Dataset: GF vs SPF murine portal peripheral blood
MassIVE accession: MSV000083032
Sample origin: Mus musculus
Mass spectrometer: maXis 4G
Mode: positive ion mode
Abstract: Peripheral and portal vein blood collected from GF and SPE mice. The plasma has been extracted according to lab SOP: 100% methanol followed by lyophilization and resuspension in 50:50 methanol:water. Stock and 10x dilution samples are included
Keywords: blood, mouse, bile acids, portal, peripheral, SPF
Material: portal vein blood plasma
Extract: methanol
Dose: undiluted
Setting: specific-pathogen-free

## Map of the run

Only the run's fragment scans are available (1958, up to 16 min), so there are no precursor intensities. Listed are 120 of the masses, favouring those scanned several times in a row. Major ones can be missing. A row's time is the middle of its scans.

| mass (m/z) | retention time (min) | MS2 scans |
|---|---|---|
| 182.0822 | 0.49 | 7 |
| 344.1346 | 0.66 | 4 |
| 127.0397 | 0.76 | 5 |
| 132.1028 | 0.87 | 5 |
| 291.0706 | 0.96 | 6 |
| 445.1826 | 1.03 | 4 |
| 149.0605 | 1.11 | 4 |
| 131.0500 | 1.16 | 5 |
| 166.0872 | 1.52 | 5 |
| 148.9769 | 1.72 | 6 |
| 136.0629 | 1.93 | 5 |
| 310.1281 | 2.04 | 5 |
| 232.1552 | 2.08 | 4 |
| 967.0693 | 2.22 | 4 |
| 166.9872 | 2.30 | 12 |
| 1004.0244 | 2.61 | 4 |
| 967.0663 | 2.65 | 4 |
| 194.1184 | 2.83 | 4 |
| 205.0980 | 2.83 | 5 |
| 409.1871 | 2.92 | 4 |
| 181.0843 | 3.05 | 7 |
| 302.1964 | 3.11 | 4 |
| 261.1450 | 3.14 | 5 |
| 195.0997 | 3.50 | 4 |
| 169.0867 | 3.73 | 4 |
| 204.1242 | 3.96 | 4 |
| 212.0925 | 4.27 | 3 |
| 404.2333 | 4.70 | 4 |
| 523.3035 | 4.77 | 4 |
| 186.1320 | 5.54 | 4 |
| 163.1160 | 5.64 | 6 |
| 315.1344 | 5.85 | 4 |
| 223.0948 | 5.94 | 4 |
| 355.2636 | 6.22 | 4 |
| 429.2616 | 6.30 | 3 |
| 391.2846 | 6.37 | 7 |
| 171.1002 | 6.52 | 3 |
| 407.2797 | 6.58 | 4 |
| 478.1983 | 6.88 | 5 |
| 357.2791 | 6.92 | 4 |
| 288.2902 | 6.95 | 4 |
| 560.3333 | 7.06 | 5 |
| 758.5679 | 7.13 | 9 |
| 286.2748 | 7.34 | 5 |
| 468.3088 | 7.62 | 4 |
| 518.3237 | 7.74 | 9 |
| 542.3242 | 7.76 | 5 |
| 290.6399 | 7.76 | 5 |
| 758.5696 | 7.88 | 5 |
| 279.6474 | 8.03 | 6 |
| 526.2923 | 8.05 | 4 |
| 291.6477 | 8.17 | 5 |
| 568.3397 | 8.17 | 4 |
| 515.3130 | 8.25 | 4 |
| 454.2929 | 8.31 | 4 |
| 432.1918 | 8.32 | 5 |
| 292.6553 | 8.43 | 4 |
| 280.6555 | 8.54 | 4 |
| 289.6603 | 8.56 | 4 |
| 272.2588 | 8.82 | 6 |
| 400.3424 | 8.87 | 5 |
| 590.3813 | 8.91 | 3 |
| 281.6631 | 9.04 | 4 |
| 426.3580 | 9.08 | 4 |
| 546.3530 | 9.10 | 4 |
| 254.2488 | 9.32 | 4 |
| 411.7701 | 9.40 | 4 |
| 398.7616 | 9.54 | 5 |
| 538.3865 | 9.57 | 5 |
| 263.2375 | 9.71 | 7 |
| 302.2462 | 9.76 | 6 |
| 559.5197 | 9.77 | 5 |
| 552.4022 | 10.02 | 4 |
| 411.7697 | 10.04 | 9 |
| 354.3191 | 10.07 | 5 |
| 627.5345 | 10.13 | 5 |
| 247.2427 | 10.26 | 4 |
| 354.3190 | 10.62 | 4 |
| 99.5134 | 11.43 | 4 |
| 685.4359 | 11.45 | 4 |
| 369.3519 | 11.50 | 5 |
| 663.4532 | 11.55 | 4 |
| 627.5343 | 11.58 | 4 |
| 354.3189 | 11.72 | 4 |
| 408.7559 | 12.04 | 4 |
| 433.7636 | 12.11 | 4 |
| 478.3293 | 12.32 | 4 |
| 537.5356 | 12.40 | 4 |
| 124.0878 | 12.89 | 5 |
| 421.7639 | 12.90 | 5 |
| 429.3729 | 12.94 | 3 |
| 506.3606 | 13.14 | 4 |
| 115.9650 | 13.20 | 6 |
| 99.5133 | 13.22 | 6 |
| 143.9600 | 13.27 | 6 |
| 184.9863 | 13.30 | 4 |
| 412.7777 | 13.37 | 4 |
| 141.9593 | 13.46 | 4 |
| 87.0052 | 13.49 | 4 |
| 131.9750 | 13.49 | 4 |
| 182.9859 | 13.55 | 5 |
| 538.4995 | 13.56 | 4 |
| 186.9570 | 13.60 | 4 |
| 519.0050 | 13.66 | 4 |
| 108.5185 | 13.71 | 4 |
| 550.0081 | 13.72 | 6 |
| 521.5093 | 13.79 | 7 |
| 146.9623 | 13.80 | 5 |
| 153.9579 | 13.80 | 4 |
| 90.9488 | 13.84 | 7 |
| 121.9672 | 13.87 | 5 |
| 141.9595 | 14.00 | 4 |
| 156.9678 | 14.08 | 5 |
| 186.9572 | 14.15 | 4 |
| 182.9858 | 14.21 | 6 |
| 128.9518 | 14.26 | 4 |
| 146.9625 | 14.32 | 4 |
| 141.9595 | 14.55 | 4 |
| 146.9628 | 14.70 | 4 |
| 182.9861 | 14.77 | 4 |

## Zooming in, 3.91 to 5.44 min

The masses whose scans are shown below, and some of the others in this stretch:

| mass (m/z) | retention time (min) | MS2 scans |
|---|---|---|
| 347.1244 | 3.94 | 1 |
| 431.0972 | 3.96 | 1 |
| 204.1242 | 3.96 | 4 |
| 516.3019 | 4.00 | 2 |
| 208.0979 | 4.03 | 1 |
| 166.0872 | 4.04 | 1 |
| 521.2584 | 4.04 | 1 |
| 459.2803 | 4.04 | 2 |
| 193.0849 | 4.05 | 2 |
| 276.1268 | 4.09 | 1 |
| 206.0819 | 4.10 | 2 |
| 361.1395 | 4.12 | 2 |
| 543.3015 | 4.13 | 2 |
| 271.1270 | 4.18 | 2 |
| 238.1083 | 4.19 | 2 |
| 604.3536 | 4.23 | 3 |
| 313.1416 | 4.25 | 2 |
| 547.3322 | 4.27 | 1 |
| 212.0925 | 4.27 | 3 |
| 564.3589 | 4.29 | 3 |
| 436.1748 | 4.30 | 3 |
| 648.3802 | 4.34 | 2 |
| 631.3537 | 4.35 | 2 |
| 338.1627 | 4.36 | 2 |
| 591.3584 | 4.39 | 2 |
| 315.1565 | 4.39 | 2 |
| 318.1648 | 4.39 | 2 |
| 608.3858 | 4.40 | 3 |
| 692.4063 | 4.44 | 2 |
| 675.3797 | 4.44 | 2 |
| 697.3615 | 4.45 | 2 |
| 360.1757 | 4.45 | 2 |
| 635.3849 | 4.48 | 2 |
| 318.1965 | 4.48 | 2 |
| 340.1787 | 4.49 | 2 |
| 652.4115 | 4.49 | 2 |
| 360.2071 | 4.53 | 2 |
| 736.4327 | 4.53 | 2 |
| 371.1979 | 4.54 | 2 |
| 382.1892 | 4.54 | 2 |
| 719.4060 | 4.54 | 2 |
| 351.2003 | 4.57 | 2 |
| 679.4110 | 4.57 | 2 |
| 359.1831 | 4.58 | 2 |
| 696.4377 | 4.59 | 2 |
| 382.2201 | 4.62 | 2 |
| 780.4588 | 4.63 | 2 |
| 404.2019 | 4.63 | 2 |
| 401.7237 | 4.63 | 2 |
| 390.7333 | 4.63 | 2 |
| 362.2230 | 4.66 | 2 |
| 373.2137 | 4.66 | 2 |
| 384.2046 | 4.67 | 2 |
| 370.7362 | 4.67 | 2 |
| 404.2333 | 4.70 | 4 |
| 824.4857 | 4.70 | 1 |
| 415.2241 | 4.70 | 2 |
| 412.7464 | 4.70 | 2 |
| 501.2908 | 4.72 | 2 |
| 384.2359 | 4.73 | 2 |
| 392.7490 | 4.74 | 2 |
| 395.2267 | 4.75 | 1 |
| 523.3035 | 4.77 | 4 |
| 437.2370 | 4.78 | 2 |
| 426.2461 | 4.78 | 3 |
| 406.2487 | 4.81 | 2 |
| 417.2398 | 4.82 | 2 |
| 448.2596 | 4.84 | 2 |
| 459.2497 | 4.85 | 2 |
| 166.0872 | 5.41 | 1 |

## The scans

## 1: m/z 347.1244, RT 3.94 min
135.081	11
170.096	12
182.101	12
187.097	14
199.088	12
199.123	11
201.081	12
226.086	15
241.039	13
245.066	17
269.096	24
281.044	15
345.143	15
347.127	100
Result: Best ion formula, uncertain: C17H19N2O6+. A better scan would help confirm this.

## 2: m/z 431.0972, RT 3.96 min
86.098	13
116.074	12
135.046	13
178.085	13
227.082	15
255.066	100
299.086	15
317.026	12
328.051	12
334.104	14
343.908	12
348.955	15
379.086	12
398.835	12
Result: Mass differences fit C6H8O6 to 255.066. Fragments with one fitting formula: 86.098 C5H12N+. No confident formula. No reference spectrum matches.

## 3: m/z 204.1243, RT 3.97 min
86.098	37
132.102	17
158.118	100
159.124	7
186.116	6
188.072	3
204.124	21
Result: The ion is C9H18NO4+. A better scan would help confirm this. (p = 0.93).
Annotated peaks: 86.098 C5H12N+ | 132.102 C6H14NO2+ loss of C3H4O2 | 158.118 C8H16NO2+ loss of CH2O2 | 204.124 C9H18NO4+ precursor

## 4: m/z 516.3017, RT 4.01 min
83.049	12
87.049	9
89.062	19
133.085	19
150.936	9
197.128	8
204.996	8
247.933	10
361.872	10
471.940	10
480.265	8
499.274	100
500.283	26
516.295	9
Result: Best ion formula, uncertain: C22H46NO12+. A better scan would help confirm this.

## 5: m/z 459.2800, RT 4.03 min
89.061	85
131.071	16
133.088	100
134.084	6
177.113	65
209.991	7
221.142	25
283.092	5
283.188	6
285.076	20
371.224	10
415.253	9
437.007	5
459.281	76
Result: The ion is C20H43O11+. A better scan would help confirm this. (p = 0.97).
Annotated peaks: 89.061 C4H9O2+ | 131.071 C6H11O3+ | 177.113 C8H17O4+ | 459.281 C20H43O11+ precursor

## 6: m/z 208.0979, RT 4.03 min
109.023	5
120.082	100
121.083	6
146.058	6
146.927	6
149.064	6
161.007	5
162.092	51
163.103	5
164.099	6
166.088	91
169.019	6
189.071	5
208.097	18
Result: Level 2: N-acetylphenylalanine | C11H13NO3 | [M+H]+ | c1ccccc1CC(NC(C)=O)C(=O)O Isomers are not excluded.
Annotated peaks: 120.082 C8H10N+ phenylalanine immonium | 162.092 C10H12NO+ loss of CH2O2 | 166.088 C9H12NO2+ loss of C2H2O | 208.097 C11H14NO3+ precursor

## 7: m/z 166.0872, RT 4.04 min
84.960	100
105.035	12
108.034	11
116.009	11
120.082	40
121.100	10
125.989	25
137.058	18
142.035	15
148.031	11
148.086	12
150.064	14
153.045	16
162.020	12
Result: Best ion formula, uncertain: C9H12NO2+. May be an in-source fragment. Much of the strong signal is not assigned to this ion.

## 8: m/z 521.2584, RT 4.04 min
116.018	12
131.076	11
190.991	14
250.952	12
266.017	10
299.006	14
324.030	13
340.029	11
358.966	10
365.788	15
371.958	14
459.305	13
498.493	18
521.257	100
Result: Best ion formula, uncertain: C22H42NaO12+. Another ion of the same compound would help confirm this. Much of the strong signal is not assigned to this ion.

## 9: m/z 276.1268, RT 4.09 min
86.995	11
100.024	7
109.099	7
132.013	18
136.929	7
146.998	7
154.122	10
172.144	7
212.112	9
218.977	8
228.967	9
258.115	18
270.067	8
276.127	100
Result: Mass differences fit CH2O2 + H2O to 212.112. No confident formula. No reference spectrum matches.

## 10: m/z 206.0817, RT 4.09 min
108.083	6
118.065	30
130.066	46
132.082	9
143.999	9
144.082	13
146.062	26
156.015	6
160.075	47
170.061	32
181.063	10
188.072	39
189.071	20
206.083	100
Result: Likely Indolelactic acid, O=C(O)C(O)Cc1c[nH]c2ccccc12 (C11H11NO3, [M+H]+). (p = 0.88). Likely class: Indoles and derivatives.
Annotated peaks: 130.066 C9H8N+ indolylmethyl (quinolinium) | 132.082 C9H10N+ (piece *Cc1c[nH]c2ccccc12) | 144.082 C10H10N+ loss of CH2O3 | 146.062 C9H8NO+ loss of C2H4O2 | 170.061 C11H8NO+ loss of 2 H2O | 188.072 C11H10NO2+ loss of H2O | 206.083 C11H12NO3+ precursor
Chance of each structure for C11H11NO3 [M+H]+: Indolelactic acid, O=C(O)C(O)Cc1c[nH]c2ccccc12 (88%) | not listed (12%)

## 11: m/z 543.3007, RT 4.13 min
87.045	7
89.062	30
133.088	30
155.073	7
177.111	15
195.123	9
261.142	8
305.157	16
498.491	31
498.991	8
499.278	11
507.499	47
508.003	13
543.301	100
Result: Fragments with one fitting formula: 87.045 C4H7O2+. No confident formula. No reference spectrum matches.

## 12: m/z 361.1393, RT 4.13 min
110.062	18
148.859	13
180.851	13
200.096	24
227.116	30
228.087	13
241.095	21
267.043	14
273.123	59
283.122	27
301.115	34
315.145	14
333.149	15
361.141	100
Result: The ion is C18H21N2O6+. A better scan would help confirm this.

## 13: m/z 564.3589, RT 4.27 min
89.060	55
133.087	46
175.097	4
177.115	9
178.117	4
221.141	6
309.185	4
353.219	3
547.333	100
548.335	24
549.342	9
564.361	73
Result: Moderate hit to dodecaethylene glycol, O(CCOCCOCCOCCO)CCOCCOCCOCCOCCOCCOCCOCCO; C24H50O13 as [M+NH4]+. The formula is firmer than the structure.
Annotated peaks: 89.060 C4H9O2+ | 133.087 C6H13O3+ | 175.097 C8H15O4+ | 221.141 C10H21O5+ | 547.333 C24H51O13+ loss of NH3 | 564.361 C24H54NO13+ precursor

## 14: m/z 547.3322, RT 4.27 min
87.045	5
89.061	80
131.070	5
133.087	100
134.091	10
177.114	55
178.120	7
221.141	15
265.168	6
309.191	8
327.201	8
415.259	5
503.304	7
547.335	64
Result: Comes out with scan 13, and together they fit one molecule, C24H50O13, as [M+NH4]+ there and [M+H]+ here. The ion is then C24H51O13+.
Annotated peaks: 87.045 C4H7O2+ | 89.061 C4H9O2+ | 133.087 C6H13O3+ | 177.114 C8H17O4+ | 221.141 C10H21O5+ | 265.168 C12H25O6+ | 309.191 C14H29O7+ | 415.259 C18H39O10+ | 547.335 C24H51O13+ precursor

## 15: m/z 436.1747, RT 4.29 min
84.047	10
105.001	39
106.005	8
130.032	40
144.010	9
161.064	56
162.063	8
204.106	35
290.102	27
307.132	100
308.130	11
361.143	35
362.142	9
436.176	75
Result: C17H30N3O8S+; most likely C17H29N3O8S as [M+H]+. No structure assigned. (p = 0.92). Likely class: Carboxylic acids and derivatives.
Annotated peaks: 105.001 C3H5O2S+ | 161.064 C7H13O2S+ | 204.106 C9H18NO2S+ | 308.130 C11H22N3O5S+ | 361.143 C15H25N2O6S+ loss of C2H5NO2 | 436.176 C17H30N3O8S+ precursor
Chance of each structure for C17H29N3O8S [M+H]+: CCCCOC(=O)CCSCC(NC(=O)CCC(N)C(=O)O)C(=O)NCC(=O)O (in silico) (22%) | not listed (78%)

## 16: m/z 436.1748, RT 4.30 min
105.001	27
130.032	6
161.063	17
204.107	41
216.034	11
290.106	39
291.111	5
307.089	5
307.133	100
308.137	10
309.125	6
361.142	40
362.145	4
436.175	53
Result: C17H30N3O8S+; most likely C17H29N3O8S as [M+H]+. No structure assigned. (p = 0.91). Likely class: Carboxylic acids and derivatives.
Annotated peaks: 105.001 C3H5O2S+ | 130.032 C5H8NOS+ | 204.107 C9H18NO2S+ | 216.034 C8H10NO4S+ | 290.106 C15H16NO5+ | 307.133 C12H23N2O5S+ | 436.175 C17H30N3O8S+ precursor
Chance of each structure for C17H29N3O8S [M+H]+: CCCCOC(=O)CCSCC(NC(=O)CCC(N)C(=O)O)C(=O)NCC(=O)O (in silico) (22%) | not listed (78%)

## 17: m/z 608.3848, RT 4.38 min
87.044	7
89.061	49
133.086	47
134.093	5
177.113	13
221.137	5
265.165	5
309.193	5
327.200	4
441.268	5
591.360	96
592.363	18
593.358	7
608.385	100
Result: Likely HO-PEG13-OH, OCCOCCOCCOCCOCCOCCOCCOCCOCCOCCOCCOCCOCCO (C26H54O14, [M+NH4]+). (p = 0.84). Likely class: Organooxygen compounds.
Annotated peaks: 87.044 C4H7O2+ | 89.061 C4H9O2+ (piece *CCOCCO) | 133.086 C6H13O3+ (piece *CCOCCOCCO) | 177.113 C8H17O4+ (piece *CCOCCOCCOCCO) | 265.165 C12H25O6+ (piece *CCOCCOCCOCCOCCOCCO) | 309.193 C14H29O7+ (piece *CCOCCOCCOCCOCCOCCOCCO) | 591.360 C26H55O14+ loss of NH3 | 608.385 C26H58NO14+ precursor
Chance of each structure for C26H54O14 [M+NH4]+: HO-PEG13-OH, OCCOCCOCCOCCOCCOCCOCCOCCOCCOCCOCCOCCOCCO (84%) | not listed (16%)

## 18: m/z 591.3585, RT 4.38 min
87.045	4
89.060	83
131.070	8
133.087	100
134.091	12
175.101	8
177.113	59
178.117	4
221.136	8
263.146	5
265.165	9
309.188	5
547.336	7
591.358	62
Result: Elutes with scan 17, and together they fit one molecule, C26H54O14, as [M+NH4]+ there and [M+H]+ here. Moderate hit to HO-PEG13-OH, OCCOCCOCCOCCOCCOCCOCCOCCOCCOCCOCCOCCOCCO; C26H54O14 as [M+H]+. The formula is firmer than the structure.
Annotated peaks: 87.045 C4H7O2+ | 89.060 C4H9O2+ | 131.070 C6H11O3+ | 133.087 C6H13O3+ | 177.113 C8H17O4+ | 265.165 C12H25O6+ | 591.358 C26H55O14+ precursor

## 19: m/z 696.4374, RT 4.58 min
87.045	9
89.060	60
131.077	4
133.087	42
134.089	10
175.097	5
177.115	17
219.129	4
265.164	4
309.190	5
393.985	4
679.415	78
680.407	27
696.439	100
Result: The ion is C30H66NO16+. (p = 0.99). Likely class: Organooxygen compounds.
Annotated peaks: 87.045 C4H7O2+ | 89.060 C4H9O2+ | 133.087 C6H13O3+ | 175.097 C8H15O4+ | 177.115 C11H15NO+• | 679.415 C30H63O16+ loss of NH3 | 680.407 C29H62NO16+ loss of CH4 | 696.439 C30H66NO16+ precursor

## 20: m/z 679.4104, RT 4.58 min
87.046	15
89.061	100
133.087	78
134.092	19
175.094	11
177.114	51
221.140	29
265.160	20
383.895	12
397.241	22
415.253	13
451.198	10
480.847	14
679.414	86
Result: Likely HO-PEG15-OH, OCCOCCOCCOCCOCCOCCOCCOCCOCCOCCOCCOCCOCCOCCOCCO (C30H62O16, [M+H]+). (p = 0.85).
Annotated peaks: 89.061 C4H9O2+ (piece *CCOCCO) | 133.087 C6H13O3+ (piece *CCOCCOCCO) | 177.114 C8H17O4+ (piece *CCOCCOCCOCCO) | 221.140 C10H21O5+ (piece *CCOCCOCCOCCOCCO) | 265.160 C19H21O+ | 679.414 C30H63O16+ precursor
Chance of each structure for C30H62O16 [M+H]+: HO-PEG15-OH, OCCOCCOCCOCCOCCOCCOCCOCCOCCOCCOCCOCCOCCOCCOCCO (85%) | not listed (15%)

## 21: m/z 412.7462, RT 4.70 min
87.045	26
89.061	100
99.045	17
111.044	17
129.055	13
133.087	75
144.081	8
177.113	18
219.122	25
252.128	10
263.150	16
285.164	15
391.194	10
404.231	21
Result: Fragments with one fitting formula: 144.081 C10H10N+, 99.045 C5H7O2+, 89.061 C4H9O2+, 87.045 C4H7O2+. Often a marker: 89.061 (polyethylene glycol unit); isomers are possible. No confident formula. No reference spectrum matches.

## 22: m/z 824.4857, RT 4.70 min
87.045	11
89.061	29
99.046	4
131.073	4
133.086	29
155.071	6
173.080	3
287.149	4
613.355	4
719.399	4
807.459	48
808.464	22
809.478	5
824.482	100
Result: Fragments with one fitting formula: 99.046 C5H7O2+, 87.045 C4H7O2+. No confident formula. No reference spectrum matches.

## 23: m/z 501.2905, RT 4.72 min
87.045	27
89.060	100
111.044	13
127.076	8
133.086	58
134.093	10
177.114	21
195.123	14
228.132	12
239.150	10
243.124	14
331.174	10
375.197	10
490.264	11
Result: The ion is C22H45O12+. A better scan would help confirm this. (p = 0.94).
Annotated peaks: 87.045 C4H7O2+ | 89.060 C4H9O2+ | 111.044 C6H7O2+ | 127.076 C7H11O2+ | 133.086 C6H13O3+ | 177.114 C8H17O4+ | 195.123 C8H19O5+ | 239.150 C10H23O6+ | 243.124 C12H19O5+

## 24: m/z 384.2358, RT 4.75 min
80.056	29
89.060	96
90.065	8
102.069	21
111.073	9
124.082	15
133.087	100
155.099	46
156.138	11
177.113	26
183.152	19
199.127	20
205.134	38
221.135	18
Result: Fragments with one fitting formula: 133.087 C6H13O3+, 89.060 C4H9O2+. Often a marker: 133.087 (polyethylene glycol unit), 89.060 (polyethylene glycol unit); isomers are possible. No confident formula. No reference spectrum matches.

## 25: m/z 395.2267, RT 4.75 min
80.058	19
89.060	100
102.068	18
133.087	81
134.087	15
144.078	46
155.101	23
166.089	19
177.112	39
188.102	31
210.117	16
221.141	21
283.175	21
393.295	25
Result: Fragments with one fitting formula: 133.087 C6H13O3+, 89.060 C4H9O2+. Often a marker: 133.087 (polyethylene glycol unit), 89.060 (polyethylene glycol unit); isomers are possible. No confident formula. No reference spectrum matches.

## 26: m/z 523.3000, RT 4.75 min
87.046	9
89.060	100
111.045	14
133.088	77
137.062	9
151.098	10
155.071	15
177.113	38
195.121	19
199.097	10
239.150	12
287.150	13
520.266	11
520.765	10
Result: Best ion formula, uncertain: C30H44NaO6+. A better scan would help confirm this. (p = 0.79).
Annotated peaks: 111.045 C6H7O2+ | 151.098 C6H15O4+ | 155.071 C8H11O3+ | 199.097 C10H15O4+ | 239.150 C10H23O6+ | 287.150 C14H23O6+

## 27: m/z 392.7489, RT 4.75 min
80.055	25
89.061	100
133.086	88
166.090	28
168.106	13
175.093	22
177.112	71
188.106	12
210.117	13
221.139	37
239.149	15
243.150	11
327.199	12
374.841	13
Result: Fragments with one fitting formula: 89.061 C4H9O2+. Often a marker: 89.061 (polyethylene glycol unit); isomers are possible. No confident formula. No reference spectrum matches.

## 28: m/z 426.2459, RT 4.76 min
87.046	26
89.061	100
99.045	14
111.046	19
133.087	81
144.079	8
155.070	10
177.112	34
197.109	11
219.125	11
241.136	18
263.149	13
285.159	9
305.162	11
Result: Fragments with one fitting formula: 133.087 C6H13O3+, 111.046 C6H7O2+, 99.045 C5H7O2+, 89.061 C4H9O2+. Often a marker: 133.087 (polyethylene glycol unit), 89.061 (polyethylene glycol unit); isomers are possible. No confident formula. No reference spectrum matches.

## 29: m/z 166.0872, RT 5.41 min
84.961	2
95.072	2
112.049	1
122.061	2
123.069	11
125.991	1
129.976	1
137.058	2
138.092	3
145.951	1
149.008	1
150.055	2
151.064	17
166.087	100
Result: Mass differences fit CO to 138.092. Tentative formulas, best first: C9H12NO2+ 0.79. If right, neutral C9H11NO2, [M+H]+. Assuming C9H12NO2+: peaks explained: 150.055 C8H8NO2+, 138.092 C8H12NO+, 122.061 C7H8NO+. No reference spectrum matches.

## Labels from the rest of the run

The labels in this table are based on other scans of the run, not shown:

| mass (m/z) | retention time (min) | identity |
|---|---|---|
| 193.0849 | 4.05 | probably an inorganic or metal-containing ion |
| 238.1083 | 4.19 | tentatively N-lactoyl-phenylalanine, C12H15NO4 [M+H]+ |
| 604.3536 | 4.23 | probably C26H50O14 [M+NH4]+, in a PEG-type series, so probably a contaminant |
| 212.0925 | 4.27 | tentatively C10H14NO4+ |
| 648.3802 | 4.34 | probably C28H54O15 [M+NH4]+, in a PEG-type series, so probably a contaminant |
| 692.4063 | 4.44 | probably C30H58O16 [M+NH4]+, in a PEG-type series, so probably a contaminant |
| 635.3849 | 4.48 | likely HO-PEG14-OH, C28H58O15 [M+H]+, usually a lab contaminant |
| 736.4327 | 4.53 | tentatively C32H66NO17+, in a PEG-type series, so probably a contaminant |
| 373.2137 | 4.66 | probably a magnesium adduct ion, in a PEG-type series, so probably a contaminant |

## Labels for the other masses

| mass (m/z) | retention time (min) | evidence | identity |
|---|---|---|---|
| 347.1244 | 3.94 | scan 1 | tentatively C17H19N2O6+ |
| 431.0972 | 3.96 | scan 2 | no label |
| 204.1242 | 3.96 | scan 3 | probably C9H18NO4+ |
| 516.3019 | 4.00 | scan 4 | tentatively C22H46NO12+, in a PEG-type series, so probably a contaminant |
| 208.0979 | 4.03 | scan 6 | putatively N-acetylphenylalanine, C11H13NO3 [M+H]+ |
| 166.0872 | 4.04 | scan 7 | tentatively C9H12NO2+ (the spectrum may be mixed) |
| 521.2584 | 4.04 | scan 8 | tentatively C22H42NaO12+ (the spectrum may be mixed) |
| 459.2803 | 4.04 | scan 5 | probably C20H43O11+, in a PEG-type series, so probably a contaminant |
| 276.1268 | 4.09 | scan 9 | no label |
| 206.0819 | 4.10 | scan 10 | likely Indolelactic acid, C11H11NO3 [M+H]+ |
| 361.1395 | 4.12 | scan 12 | probably C18H21N2O6+ |
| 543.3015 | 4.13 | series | probably an ethoxylated polymer, in a series 44.026 Da apart in neutral mass |
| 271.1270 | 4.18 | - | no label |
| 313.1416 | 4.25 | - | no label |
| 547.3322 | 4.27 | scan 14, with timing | probably [M+H]+ of the molecule that gives 564.3589 (tentatively dodecaethylene glycol or an isomer), usually a lab contaminant |
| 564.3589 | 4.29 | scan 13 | tentatively dodecaethylene glycol or an isomer, C24H50O13 [M+NH4]+, usually a lab contaminant |
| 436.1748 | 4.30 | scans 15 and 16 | probably C17H29N3O8S [M+H]+ |
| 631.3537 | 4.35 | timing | probably [M+H]+ of the molecule that gives 648.3802 (C28H54O15), in a PEG-type series, so probably a contaminant |
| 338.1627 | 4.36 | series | probably an ethoxylated polymer, in a series 44.026 Da apart in neutral mass |
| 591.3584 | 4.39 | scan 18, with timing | probably [M+H]+ of the molecule that gives 608.3858 (likely HO-PEG13-OH), usually a lab contaminant |
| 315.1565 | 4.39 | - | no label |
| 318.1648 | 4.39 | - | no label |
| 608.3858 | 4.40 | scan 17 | likely HO-PEG13-OH, C26H54O14 [M+NH4]+, usually a lab contaminant |
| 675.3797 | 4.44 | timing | probably [M+H]+ of the molecule that gives 692.4063 (C30H58O16), in a PEG-type series, so probably a contaminant |
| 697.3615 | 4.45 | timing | probably [M+Na]+ of the molecule that gives 692.4063 (C30H58O16), in a PEG-type series, so probably a contaminant |
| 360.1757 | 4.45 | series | probably an ethoxylated polymer, in a series 44.026 Da apart in neutral mass |
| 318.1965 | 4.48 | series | probably an ethoxylated polymer, in a series 44.026 Da apart in neutral mass |
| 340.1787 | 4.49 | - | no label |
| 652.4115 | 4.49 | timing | probably [M+NH4]+ of the molecule that gives 635.3849 (likely HO-PEG14-OH), usually a lab contaminant |
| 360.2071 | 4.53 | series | probably an ethoxylated polymer, in a series 44.026 Da apart in neutral mass |
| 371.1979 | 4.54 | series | probably an ethoxylated polymer, in a series 44.026 Da apart in neutral mass |
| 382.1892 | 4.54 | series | probably an ethoxylated polymer, in a series 44.026 Da apart in neutral mass |
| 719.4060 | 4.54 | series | probably an ethoxylated polymer, in a series 44.026 Da apart in neutral mass |
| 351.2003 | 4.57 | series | probably an ethoxylated polymer, in a series 44.026 Da apart in neutral mass |
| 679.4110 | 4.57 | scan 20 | likely HO-PEG15-OH, C30H62O16 [M+H]+, usually a lab contaminant |
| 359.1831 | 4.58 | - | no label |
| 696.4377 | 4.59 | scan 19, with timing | probably [M+NH4]+ of the molecule that gives 679.4110 (likely HO-PEG15-OH), usually a lab contaminant |
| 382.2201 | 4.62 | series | probably an ethoxylated polymer, in a series 44.026 Da apart in neutral mass |
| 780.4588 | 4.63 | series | probably an ethoxylated polymer, in a series 44.026 Da apart in neutral mass |
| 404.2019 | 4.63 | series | probably an ethoxylated polymer, in a series 44.026 Da apart in neutral mass |
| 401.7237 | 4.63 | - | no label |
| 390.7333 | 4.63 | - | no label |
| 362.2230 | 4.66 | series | probably an ethoxylated polymer, in a series 44.026 Da apart in neutral mass |
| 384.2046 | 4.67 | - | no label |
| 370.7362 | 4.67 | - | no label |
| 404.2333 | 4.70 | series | probably an ethoxylated polymer, in a series 44.026 Da apart in neutral mass |
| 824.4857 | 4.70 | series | probably an ethoxylated polymer, in a series 44.026 Da apart in neutral mass |
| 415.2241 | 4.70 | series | probably an ethoxylated polymer, in a series 44.026 Da apart in neutral mass |
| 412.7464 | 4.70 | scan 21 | no label |
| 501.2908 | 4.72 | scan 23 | probably C22H45O12+ |
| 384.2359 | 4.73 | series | probably an ethoxylated polymer, in a series 44.026 Da apart in neutral mass |
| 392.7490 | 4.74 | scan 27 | no label |
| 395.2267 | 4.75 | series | probably an ethoxylated polymer, in a series 44.026 Da apart in neutral mass |
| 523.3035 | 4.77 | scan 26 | tentatively C30H44NaO6+ |
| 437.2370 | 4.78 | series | probably an ethoxylated polymer, in a series 44.026 Da apart in neutral mass |
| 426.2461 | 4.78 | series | probably an ethoxylated polymer, in a series 44.026 Da apart in neutral mass |
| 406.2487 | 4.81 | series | probably an ethoxylated polymer, in a series 44.026 Da apart in neutral mass |
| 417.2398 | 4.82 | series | probably an ethoxylated polymer, in a series 44.026 Da apart in neutral mass |
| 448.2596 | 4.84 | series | probably an ethoxylated polymer, in a series 44.026 Da apart in neutral mass |
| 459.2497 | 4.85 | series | probably an ethoxylated polymer, in a series 44.026 Da apart in neutral mass |
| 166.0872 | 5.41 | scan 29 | no label |

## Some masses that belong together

- At 4.29 min, 2 masses probably come from one molecule, tentatively dodecaethylene glycol or an isomer (C24H50O13), usually a lab contaminant: 564.3589 [M+NH4]+ and 547.3322 [M+H]+.
- At 4.34 min, 2 masses probably come from one molecule, C28H54O15, in a PEG-type series, so probably a contaminant: 648.3802 [M+NH4]+ and 631.3537 [M+H]+.
- At 4.40 min, 2 masses probably come from one molecule, likely HO-PEG13-OH (C26H54O14), usually a lab contaminant: 608.3858 [M+NH4]+ and 591.3584 [M+H]+.
- At 4.44 min, 3 masses probably come from one molecule, C30H58O16, in a PEG-type series, so probably a contaminant: 692.4063 [M+NH4]+, 675.3797 [M+H]+ and 697.3615 [M+Na]+.
- At 4.48 min, 2 masses probably come from one molecule, likely HO-PEG14-OH (C28H58O15), usually a lab contaminant: 635.3849 [M+H]+ and 652.4115 [M+NH4]+.
- At 4.57 min, 2 masses probably come from one molecule, likely HO-PEG15-OH (C30H62O16), usually a lab contaminant: 679.4110 [M+H]+ and 696.4377 [M+NH4]+.